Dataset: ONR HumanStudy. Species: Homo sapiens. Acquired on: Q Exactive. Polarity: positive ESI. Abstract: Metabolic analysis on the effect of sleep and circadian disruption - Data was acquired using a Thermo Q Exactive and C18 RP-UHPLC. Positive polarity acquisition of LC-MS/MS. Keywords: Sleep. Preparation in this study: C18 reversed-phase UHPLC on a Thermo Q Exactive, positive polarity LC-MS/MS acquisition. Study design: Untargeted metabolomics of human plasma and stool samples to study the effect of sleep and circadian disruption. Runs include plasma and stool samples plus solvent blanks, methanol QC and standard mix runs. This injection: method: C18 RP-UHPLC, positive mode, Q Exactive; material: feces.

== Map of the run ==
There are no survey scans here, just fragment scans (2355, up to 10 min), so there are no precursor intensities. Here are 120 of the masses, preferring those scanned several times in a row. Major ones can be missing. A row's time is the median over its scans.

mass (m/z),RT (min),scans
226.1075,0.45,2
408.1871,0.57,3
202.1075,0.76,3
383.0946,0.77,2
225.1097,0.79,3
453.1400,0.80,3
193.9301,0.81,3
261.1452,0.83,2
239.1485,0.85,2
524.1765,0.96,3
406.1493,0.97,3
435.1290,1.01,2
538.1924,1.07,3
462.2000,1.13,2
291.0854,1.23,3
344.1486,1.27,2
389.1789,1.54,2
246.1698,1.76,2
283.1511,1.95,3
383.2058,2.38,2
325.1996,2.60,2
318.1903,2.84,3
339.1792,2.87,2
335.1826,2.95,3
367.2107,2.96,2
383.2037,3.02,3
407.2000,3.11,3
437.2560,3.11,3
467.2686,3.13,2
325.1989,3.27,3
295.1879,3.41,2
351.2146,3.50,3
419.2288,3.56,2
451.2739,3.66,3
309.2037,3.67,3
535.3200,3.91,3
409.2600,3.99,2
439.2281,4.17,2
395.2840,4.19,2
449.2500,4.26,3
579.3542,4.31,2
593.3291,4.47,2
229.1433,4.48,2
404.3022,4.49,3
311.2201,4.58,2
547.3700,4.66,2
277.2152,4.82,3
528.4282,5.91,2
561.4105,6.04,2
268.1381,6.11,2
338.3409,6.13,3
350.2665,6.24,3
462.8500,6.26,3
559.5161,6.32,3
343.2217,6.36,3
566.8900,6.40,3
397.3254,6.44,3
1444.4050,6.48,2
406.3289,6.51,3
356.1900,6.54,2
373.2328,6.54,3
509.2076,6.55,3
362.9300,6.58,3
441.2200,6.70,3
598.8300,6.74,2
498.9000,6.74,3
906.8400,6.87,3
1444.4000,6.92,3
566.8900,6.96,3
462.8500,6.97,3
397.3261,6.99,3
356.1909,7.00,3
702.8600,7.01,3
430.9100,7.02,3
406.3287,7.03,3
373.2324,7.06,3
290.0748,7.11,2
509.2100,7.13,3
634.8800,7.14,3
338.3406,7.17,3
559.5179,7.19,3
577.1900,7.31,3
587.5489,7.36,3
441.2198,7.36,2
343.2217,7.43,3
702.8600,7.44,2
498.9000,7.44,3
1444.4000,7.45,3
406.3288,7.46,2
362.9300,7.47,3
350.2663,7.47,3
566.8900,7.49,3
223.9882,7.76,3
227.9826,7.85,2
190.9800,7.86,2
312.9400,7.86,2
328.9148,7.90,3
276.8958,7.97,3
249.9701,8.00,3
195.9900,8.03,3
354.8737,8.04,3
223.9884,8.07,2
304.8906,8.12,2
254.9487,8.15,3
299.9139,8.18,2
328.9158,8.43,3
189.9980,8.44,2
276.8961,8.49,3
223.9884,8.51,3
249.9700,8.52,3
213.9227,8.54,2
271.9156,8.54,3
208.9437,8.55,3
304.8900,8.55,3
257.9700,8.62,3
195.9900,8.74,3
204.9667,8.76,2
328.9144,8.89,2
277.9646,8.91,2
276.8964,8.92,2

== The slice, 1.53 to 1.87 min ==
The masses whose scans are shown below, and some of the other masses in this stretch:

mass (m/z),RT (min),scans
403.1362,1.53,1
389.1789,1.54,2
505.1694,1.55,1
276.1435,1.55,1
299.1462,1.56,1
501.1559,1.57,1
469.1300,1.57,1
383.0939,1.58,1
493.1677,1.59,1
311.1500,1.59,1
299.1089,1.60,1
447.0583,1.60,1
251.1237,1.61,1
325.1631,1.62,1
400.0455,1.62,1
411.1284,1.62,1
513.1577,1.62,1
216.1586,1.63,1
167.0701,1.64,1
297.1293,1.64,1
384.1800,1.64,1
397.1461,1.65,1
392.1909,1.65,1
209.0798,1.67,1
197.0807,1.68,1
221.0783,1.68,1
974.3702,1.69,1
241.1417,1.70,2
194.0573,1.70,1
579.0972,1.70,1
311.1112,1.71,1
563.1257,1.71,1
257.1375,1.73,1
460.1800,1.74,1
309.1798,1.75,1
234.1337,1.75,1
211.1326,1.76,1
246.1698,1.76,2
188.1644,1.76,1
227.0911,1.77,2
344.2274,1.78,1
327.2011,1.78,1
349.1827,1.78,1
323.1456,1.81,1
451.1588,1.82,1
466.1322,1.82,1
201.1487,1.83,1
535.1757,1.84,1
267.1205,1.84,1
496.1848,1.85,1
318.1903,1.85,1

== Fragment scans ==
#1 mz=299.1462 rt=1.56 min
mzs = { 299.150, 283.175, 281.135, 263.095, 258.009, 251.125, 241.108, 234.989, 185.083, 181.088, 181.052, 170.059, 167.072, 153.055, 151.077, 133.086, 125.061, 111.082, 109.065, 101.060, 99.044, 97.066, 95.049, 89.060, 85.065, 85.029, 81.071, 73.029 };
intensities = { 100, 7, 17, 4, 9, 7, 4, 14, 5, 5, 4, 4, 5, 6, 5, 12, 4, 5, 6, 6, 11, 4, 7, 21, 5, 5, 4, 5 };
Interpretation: Mass differences fit H2O to 281.135. Low-mass fragments fit 111.082 C7H11O+, 97.066 C6H9O+, 89.060 C4H9O2+, 85.065 C5H9O+, 85.029 C4H5O2+, 81.071 C6H9+, 73.029 C3H5O2+. Possible markers: 89.060 (polyethylene glycol unit).

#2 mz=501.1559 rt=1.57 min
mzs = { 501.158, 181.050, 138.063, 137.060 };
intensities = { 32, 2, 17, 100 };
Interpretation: Ion formula probably C20H30NaO13+. This scan alone may not settle the call. Confidence 0.74.
Peak assignments:
- 501.158 precursor
- 137.060 C8H9O2+

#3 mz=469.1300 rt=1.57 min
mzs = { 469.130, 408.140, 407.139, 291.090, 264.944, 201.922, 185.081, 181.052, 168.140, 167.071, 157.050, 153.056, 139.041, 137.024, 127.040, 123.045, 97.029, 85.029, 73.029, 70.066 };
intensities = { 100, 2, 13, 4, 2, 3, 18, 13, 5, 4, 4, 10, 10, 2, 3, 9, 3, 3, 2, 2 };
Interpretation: Formula candidates: C16H25N2O14+ 0.12. Low-mass fragments fit 123.045 C7H7O2+, 85.029 C4H5O2+, 73.029 C3H5O2+, 70.066 C4H8N+.

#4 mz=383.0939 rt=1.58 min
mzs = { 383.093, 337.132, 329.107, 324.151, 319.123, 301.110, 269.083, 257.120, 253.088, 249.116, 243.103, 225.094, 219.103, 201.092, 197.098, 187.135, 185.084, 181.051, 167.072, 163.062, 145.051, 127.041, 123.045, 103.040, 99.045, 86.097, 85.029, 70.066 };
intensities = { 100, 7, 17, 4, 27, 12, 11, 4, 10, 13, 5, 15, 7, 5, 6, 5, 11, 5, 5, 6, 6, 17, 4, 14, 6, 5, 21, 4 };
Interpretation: Formula candidates: C18H18ClF2N2O3+ 0.14. Low-mass fragments fit 123.045 C7H7O2+, 99.045 C5H7O2+, 86.097 C5H12N+, 85.029 C4H5O2+, 70.066 C4H8N+. Possible markers: 86.097 (leucine or isoleucine immonium).

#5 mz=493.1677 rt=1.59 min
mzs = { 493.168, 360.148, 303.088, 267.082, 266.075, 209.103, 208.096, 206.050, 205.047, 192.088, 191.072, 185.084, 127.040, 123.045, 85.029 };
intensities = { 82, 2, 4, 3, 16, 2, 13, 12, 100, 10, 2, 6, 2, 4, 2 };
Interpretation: C22H30NaO11+; most likely C22H30O11 as [M+Na]+. No structure assigned. This scan alone may not settle the call. Confidence 0.91.
Peak assignments:
- 493.168 precursor
- 205.047 C9H10NaO4+
- 123.045 C7H7O2+
Structure candidates for C22H30O11 [M+Na]+, most likely first:
- 0.16 COc1cc(C(O)C(CO)Oc2c(OC)cc(C(O)C(O)CO)cc2OC)cc(OC)c1O (in silico)
- 0.84 none of these

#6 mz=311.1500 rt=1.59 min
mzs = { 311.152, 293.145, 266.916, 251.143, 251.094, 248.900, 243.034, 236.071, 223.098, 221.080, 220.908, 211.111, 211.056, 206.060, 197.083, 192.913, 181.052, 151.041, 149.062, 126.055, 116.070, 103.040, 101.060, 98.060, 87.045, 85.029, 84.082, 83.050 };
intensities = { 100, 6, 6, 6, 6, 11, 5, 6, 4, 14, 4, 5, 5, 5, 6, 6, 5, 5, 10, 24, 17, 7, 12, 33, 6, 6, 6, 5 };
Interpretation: Formula candidates: C17H19N4O2+ 0.26. Low-mass fragments fit 116.070 C5H10NO2+, 87.045 C4H7O2+, 85.029 C4H5O2+, 84.082 C5H10N+, 83.050 C5H7O+. Possible markers: 84.082 (lysine or pipecolate immonium).

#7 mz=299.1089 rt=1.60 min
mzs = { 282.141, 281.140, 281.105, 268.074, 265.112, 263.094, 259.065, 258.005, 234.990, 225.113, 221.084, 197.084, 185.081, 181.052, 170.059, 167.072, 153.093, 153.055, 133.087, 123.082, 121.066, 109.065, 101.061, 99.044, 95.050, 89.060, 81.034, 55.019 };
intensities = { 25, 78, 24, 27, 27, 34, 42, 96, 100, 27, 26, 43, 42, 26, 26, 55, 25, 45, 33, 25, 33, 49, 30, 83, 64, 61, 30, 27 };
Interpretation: Low-mass fragments fit 101.061 C5H9O2+, 95.050 C6H7O+, 89.060 C4H9O2+, 81.034 C5H5O+, 55.019 C3H3O+. Possible markers: 89.060 (polyethylene glycol unit).

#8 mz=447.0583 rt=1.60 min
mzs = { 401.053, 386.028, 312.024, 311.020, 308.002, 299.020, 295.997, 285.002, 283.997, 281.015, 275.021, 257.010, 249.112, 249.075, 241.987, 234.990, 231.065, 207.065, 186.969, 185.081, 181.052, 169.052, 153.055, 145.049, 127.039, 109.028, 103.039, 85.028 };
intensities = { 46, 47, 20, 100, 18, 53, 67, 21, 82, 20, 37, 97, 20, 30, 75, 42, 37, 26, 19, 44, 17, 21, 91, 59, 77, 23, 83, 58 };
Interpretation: Formula candidates: C17H19O12S+ 0.24; C20H16ClN2O8+ 0.12. Mass differences fit CH2O2 to 401.053. Low-mass fragments fit 103.039 C4H7O3+, 85.028 C4H5O2+.

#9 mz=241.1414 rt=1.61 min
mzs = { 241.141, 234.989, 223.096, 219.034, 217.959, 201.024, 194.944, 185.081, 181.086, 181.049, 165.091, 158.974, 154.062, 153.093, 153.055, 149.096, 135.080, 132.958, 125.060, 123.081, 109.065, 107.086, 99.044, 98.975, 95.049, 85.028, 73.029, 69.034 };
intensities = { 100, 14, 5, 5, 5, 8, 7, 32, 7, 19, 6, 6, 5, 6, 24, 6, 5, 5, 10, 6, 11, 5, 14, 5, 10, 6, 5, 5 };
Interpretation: Low-mass fragments fit 85.028 C4H5O2+, 73.029 C3H5O2+.

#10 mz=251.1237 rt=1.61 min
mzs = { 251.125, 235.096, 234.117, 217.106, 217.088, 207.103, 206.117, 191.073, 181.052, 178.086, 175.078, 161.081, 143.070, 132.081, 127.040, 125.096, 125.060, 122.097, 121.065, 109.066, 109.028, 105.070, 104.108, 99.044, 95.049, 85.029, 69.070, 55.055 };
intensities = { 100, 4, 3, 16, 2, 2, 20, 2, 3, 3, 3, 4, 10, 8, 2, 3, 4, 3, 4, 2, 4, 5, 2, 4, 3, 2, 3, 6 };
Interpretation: Ion formula probably C12H20NaO4+. This scan alone may not settle the call.

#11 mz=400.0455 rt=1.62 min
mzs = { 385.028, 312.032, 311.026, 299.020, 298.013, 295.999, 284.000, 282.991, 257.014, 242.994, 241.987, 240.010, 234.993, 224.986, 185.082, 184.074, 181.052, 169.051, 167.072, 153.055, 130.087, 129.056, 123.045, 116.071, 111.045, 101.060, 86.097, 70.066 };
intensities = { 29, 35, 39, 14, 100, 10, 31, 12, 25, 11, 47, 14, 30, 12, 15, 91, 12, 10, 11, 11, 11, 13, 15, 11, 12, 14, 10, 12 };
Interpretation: Formula candidates: C17H15NNaO7S+ 0.21. Low-mass fragments fit 130.087 C6H12NO2+, 123.045 C7H7O2+, 116.071 C5H10NO2+, 111.045 C6H7O2+, 101.060 C5H9O2+, 86.097 C5H12N+, 70.066 C4H8N+.

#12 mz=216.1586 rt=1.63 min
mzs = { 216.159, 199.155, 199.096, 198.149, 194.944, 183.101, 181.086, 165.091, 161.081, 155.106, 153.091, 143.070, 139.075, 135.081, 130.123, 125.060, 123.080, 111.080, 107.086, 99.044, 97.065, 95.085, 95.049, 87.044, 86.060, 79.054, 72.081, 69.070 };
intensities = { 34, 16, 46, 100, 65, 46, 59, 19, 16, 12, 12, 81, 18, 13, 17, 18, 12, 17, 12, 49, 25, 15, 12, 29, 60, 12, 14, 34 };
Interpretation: C11H22NO3+; most likely C11H21NO3 as [M+H]+. No structure assigned. Confidence 0.89.
Peak assignments:
- 216.159 precursor
- 198.149 C11H20NO2+
- 155.106 C9H15O2+
- 153.091 C9H13O2+
- 143.070 C7H11O3+
- 139.075 C8H11O2+
- 135.081 C9H11O+
- 130.123 C7H16NO+
- 111.080 C7H11O+
- 107.086 C8H11+
- 99.044 C5H7O2+
- 97.065 C6H9O+
- 95.085 C7H11+
- 95.049 C6H7O+
- 87.044 C4H7O2+
- 86.060 C4H8NO+
- 79.054 C6H7+
- 72.081 C4H10N+
- 69.070 C5H9+

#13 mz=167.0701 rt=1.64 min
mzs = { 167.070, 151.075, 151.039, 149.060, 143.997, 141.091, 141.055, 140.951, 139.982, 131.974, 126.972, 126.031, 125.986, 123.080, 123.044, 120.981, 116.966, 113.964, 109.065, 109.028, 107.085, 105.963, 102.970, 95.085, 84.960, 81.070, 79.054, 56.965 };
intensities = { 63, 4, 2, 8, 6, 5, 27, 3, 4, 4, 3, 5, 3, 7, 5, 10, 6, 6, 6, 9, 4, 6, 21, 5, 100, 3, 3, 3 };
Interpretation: Composition C9H11O3+; not identified further. This scan alone may not settle the call. Much of the strong signal is not assigned to this ion.

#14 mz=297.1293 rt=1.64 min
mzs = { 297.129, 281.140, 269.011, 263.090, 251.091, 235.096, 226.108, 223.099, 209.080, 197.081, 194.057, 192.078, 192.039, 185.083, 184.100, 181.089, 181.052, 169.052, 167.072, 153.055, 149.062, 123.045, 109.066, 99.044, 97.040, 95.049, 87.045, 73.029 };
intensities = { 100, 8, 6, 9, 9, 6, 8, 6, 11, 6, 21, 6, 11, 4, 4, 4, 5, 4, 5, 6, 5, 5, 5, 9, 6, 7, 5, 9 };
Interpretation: Ion formula probably C14H21N2O3S+. This scan alone may not settle the call.

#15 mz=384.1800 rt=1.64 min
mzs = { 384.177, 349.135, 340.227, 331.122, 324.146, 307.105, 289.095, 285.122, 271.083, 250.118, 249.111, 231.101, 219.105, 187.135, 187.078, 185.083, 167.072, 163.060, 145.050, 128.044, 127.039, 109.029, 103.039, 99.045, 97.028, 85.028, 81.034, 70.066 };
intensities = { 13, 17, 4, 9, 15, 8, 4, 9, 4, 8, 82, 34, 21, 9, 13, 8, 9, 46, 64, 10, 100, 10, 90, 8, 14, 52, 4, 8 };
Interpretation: Low-mass fragments fit 109.029 C6H5O2+, 103.039 C4H7O3+, 99.045 C5H7O2+, 85.028 C4H5O2+, 70.066 C4H8N+.

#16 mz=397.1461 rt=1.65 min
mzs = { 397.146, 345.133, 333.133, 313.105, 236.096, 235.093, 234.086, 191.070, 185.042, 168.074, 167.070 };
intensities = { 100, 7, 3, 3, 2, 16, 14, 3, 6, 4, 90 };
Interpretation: [M+Na]+ of C17H26O9; a weak lead is Dihydrosyringin, COc1cc(CCCO)cc(OC)c1OC1OC(CO)C(O)C(O)C1O or something close to it. Confidence 0.51.
Peak assignments:
- 397.146 precursor
- 235.093 C11H16NaO4+
- 185.042 C6H10NaO5+
- 167.070 C9H11O3+
Structure candidates for C17H26O9 [M+Na]+, most likely first:
- 0.41 Dihydrosyringin, COc1cc(CCCO)cc(OC)c1OC1OC(CO)C(O)C(O)C1O
- 0.59 none of these

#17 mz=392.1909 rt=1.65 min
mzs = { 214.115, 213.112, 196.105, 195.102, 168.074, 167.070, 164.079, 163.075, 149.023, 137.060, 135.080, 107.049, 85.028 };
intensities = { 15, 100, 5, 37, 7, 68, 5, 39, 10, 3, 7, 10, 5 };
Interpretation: Elutes with scan 16, and the two masses fit one molecule, C17H26O9, as [M+Na]+ there and [M+NH4]+ here. [M+NH4]+ of C17H26O9; a weak lead is Dihydrosyringin, COc1cc(CCCO)cc(OC)c1OC1OC(CO)C(O)C(O)C1O or something close to it. Confidence 0.62. Class: Organooxygen compounds.
Peak assignments:
- 213.112 C11H17O4+
- 195.102 C11H15O3+
- 167.070 C9H11O3+
- 163.075 C10H11O2+
- 149.023 C8H5O3+
- 135.080 C9H11O+
- 107.049 C7H7O+
- 85.028 C4H5O2+

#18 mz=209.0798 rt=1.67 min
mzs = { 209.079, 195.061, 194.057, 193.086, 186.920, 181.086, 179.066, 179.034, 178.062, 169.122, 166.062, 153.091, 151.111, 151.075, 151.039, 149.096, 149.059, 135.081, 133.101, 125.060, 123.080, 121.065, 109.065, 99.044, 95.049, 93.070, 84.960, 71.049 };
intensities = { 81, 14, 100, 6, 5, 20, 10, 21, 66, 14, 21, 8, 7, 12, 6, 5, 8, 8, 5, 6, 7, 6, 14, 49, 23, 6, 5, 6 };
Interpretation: C11H13O4+; most likely C11H12O4 as [M+H]+. No structure assigned. Confidence 0.82.
Peak assignments:
- 209.079 precursor
- 181.086 C10H13O3+
- 179.034 C9H7O4+
- 153.091 C9H13O2+
- 151.075 C9H11O2+
- 151.039 C8H7O3+
- 149.059 C9H9O2+
- 135.081 C9H11O+
- 125.060 C7H9O2+
- 121.065 C8H9O+
- 109.065 C7H9O+
- 99.044 C5H7O2+
- 95.049 C6H7O+
- 93.070 C7H9+
- 71.049 C4H7O+
Structure candidates for C11H12O4 [M+H]+, most likely first:
- 0.21 4,6,7-trimethoxy-1-benzofuran, COc1cc(OC)c2ccoc2c1OC
- 0.04 4,5,7-trimethoxy-2-benzofuran, COc1cc(OC)c2cocc2c1OC
- 0.04 4,5,6-trimethoxy-1-benzofuran, COc1cc2occc2c(OC)c1OC
- 0.71 none of these

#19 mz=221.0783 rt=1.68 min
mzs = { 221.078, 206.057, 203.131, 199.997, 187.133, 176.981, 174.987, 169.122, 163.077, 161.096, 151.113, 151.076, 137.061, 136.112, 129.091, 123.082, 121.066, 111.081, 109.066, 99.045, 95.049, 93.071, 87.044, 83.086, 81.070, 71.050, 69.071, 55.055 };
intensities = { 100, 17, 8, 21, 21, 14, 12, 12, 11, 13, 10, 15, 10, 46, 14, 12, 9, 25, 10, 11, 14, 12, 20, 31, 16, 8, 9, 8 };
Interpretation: C10H14NaO4+; most likely C10H14O4 as [M+Na]+. No structure assigned.

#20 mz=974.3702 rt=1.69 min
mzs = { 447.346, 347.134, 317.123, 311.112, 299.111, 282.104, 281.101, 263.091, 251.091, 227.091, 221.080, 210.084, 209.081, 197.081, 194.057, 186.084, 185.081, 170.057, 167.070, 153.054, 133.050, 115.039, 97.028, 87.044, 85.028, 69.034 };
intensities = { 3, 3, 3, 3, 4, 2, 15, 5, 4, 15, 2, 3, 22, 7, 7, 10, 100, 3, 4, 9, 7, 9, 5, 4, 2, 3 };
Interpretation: Ion formula probably C40H64NO26+. Confidence 0.67.
Peak assignments:
- 281.101 C14H17O6+
- 263.091 C14H15O5+
- 251.091 C13H15O5+
- 227.091 C11H15O5+
- 209.081 C11H13O4+
- 197.081 C10H13O4+
- 185.081 C9H13O4+
- 167.070 C9H11O3+
- 153.054 C8H9O3+
- 133.050 C5H9O4+
- 115.039 C5H7O3+
- 97.028 C5H5O2+

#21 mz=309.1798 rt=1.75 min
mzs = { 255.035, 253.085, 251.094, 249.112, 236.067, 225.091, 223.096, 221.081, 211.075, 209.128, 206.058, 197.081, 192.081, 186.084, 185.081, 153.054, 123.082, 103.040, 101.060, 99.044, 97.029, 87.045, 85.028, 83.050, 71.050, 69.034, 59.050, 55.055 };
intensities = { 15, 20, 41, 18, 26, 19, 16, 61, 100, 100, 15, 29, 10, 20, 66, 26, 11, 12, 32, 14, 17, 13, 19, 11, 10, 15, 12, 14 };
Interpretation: Formula candidates: C16H25N2O4+ 0.09. Low-mass fragments fit 97.029 C5H5O2+, 87.045 C4H7O2+, 85.028 C4H5O2+, 83.050 C5H7O+, 71.050 C4H7O+, 59.050 C3H7O+, 55.055 C4H7+.

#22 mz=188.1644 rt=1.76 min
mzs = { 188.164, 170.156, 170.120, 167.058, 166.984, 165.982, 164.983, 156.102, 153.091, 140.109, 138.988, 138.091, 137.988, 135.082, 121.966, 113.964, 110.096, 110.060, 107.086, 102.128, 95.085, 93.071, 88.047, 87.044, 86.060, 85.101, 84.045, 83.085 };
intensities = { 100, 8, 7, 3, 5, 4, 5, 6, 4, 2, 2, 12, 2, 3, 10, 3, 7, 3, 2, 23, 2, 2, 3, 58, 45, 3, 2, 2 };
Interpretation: C10H22NO2+; most likely C10H21NO2 as [M+H]+. No structure assigned. Confidence 0.92. Class: Carboxylic acids and derivatives. This scan alone may not settle the call.
Peak assignments:
- 188.164 precursor
- 110.096 C7H12N+
- 102.128 C6H16N+
- 95.085 C7H11+
- 87.044 C4H7O2+
- 86.060 C4H8NO+
- 85.101 C6H13+
Structure candidates for C10H21NO2 [M+H]+, most likely first:
- 0.43 4-(hexylamino)butanoic acid, CCCCCCNCCCC(=O)O
- 0.57 none of these

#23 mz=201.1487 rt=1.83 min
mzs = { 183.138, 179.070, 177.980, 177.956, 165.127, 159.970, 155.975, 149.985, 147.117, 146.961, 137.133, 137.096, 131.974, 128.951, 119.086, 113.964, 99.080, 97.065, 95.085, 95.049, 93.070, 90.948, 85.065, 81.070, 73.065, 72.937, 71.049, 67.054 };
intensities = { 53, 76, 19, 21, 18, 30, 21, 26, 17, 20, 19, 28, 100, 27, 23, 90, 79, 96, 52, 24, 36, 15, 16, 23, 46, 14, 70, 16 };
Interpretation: C11H21O3+; most likely C11H20O3 as [M+H]+. No structure assigned. Confidence 0.87.
Peak assignments:
- 183.138 C11H19O2+
- 165.127 C11H17O+
- 147.117 C11H15+
- 137.133 C10H17+
- 137.096 C9H13O+
- 119.086 C9H11+
- 99.080 C6H11O+
- 97.065 C6H9O+
- 95.085 C7H11+
- 95.049 C6H7O+
- 93.070 C7H9+
- 85.065 C5H9O+
- 81.070 C6H9+
- 73.065 C4H9O+
- 71.049 C4H7O+
- 67.054 C5H7+

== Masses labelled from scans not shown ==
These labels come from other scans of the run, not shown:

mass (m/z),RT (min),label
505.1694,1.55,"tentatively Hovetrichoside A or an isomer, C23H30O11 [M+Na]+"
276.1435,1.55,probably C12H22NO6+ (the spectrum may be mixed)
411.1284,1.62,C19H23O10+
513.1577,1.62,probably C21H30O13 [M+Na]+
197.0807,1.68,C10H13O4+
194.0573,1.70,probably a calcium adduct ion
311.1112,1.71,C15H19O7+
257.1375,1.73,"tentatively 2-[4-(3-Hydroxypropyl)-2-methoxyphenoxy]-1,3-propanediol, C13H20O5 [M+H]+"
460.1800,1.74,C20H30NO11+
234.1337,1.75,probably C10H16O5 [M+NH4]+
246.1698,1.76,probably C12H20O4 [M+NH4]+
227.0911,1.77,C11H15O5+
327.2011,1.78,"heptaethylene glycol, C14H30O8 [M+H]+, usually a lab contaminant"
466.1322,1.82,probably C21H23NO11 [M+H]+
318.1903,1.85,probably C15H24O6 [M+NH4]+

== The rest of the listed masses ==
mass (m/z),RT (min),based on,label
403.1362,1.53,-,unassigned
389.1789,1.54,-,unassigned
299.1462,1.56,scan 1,unassigned
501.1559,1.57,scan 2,tentatively C20H30NaO13+
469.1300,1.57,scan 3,unassigned
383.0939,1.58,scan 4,unassigned
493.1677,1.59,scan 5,probably C22H30O11 [M+Na]+
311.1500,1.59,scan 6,unassigned
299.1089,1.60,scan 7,unassigned
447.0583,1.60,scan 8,unassigned
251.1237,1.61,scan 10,tentatively C12H20NaO4+
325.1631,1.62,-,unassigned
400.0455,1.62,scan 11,unassigned
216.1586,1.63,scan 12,probably C11H21NO3 [M+H]+
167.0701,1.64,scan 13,probably C9H11O3+ (the spectrum may be mixed)
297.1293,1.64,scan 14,tentatively C14H21N2O3S+
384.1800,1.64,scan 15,unassigned
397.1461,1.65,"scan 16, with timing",probably [M+Na]+ of the molecule that gives 392.1909 (tentatively Dihydrosyringin or an isomer)
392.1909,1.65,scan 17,"tentatively Dihydrosyringin or an isomer, C17H26O9 [M+NH4]+"
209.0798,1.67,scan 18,probably C11H12O4 [M+H]+
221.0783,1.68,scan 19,probably C10H14O4 [M+Na]+
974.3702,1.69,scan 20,tentatively C40H64NO26+
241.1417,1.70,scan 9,unassigned
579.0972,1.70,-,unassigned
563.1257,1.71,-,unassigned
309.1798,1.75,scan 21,unassigned
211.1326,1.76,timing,probably [M+H-H2O]+ of the molecule that gives 246.1698 (C12H20O4)
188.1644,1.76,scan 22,probably C10H21NO2 [M+H]+
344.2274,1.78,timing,"probably [M+NH4]+ of the molecule that gives 327.2011 (heptaethylene glycol), usually a lab contaminant"
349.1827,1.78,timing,"probably [M+Na]+ of the molecule that gives 327.2011 (heptaethylene glycol), usually a lab contaminant"
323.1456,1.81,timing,probably [M+Na]+ of the molecule that gives 318.1903 (C15H24O6)
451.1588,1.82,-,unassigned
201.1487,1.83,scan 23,probably C11H20O3 [M+H]+
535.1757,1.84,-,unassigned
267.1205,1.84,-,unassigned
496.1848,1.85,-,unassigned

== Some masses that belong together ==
- At 1.65 min, 2 masses probably come from one molecule, tentatively Dihydrosyringin or an isomer (C17H26O9): 392.1909 [M+NH4]+ and 397.1461 [M+Na]+.
- At 1.76 min, 2 masses probably come from one molecule, C12H20O4: 246.1698 [M+NH4]+ and 211.1326 [M+H-H2O]+.
- At 1.78 min, 3 masses probably come from one molecule, heptaethylene glycol (C14H30O8), usually a lab contaminant: 327.2011 [M+H]+, 349.1827 [M+Na]+ and 344.2274 [M+NH4]+.
- At 1.85 min, 2 masses probably come from one molecule, C15H24O6: 318.1903 [M+NH4]+ and 323.1456 [M+Na]+.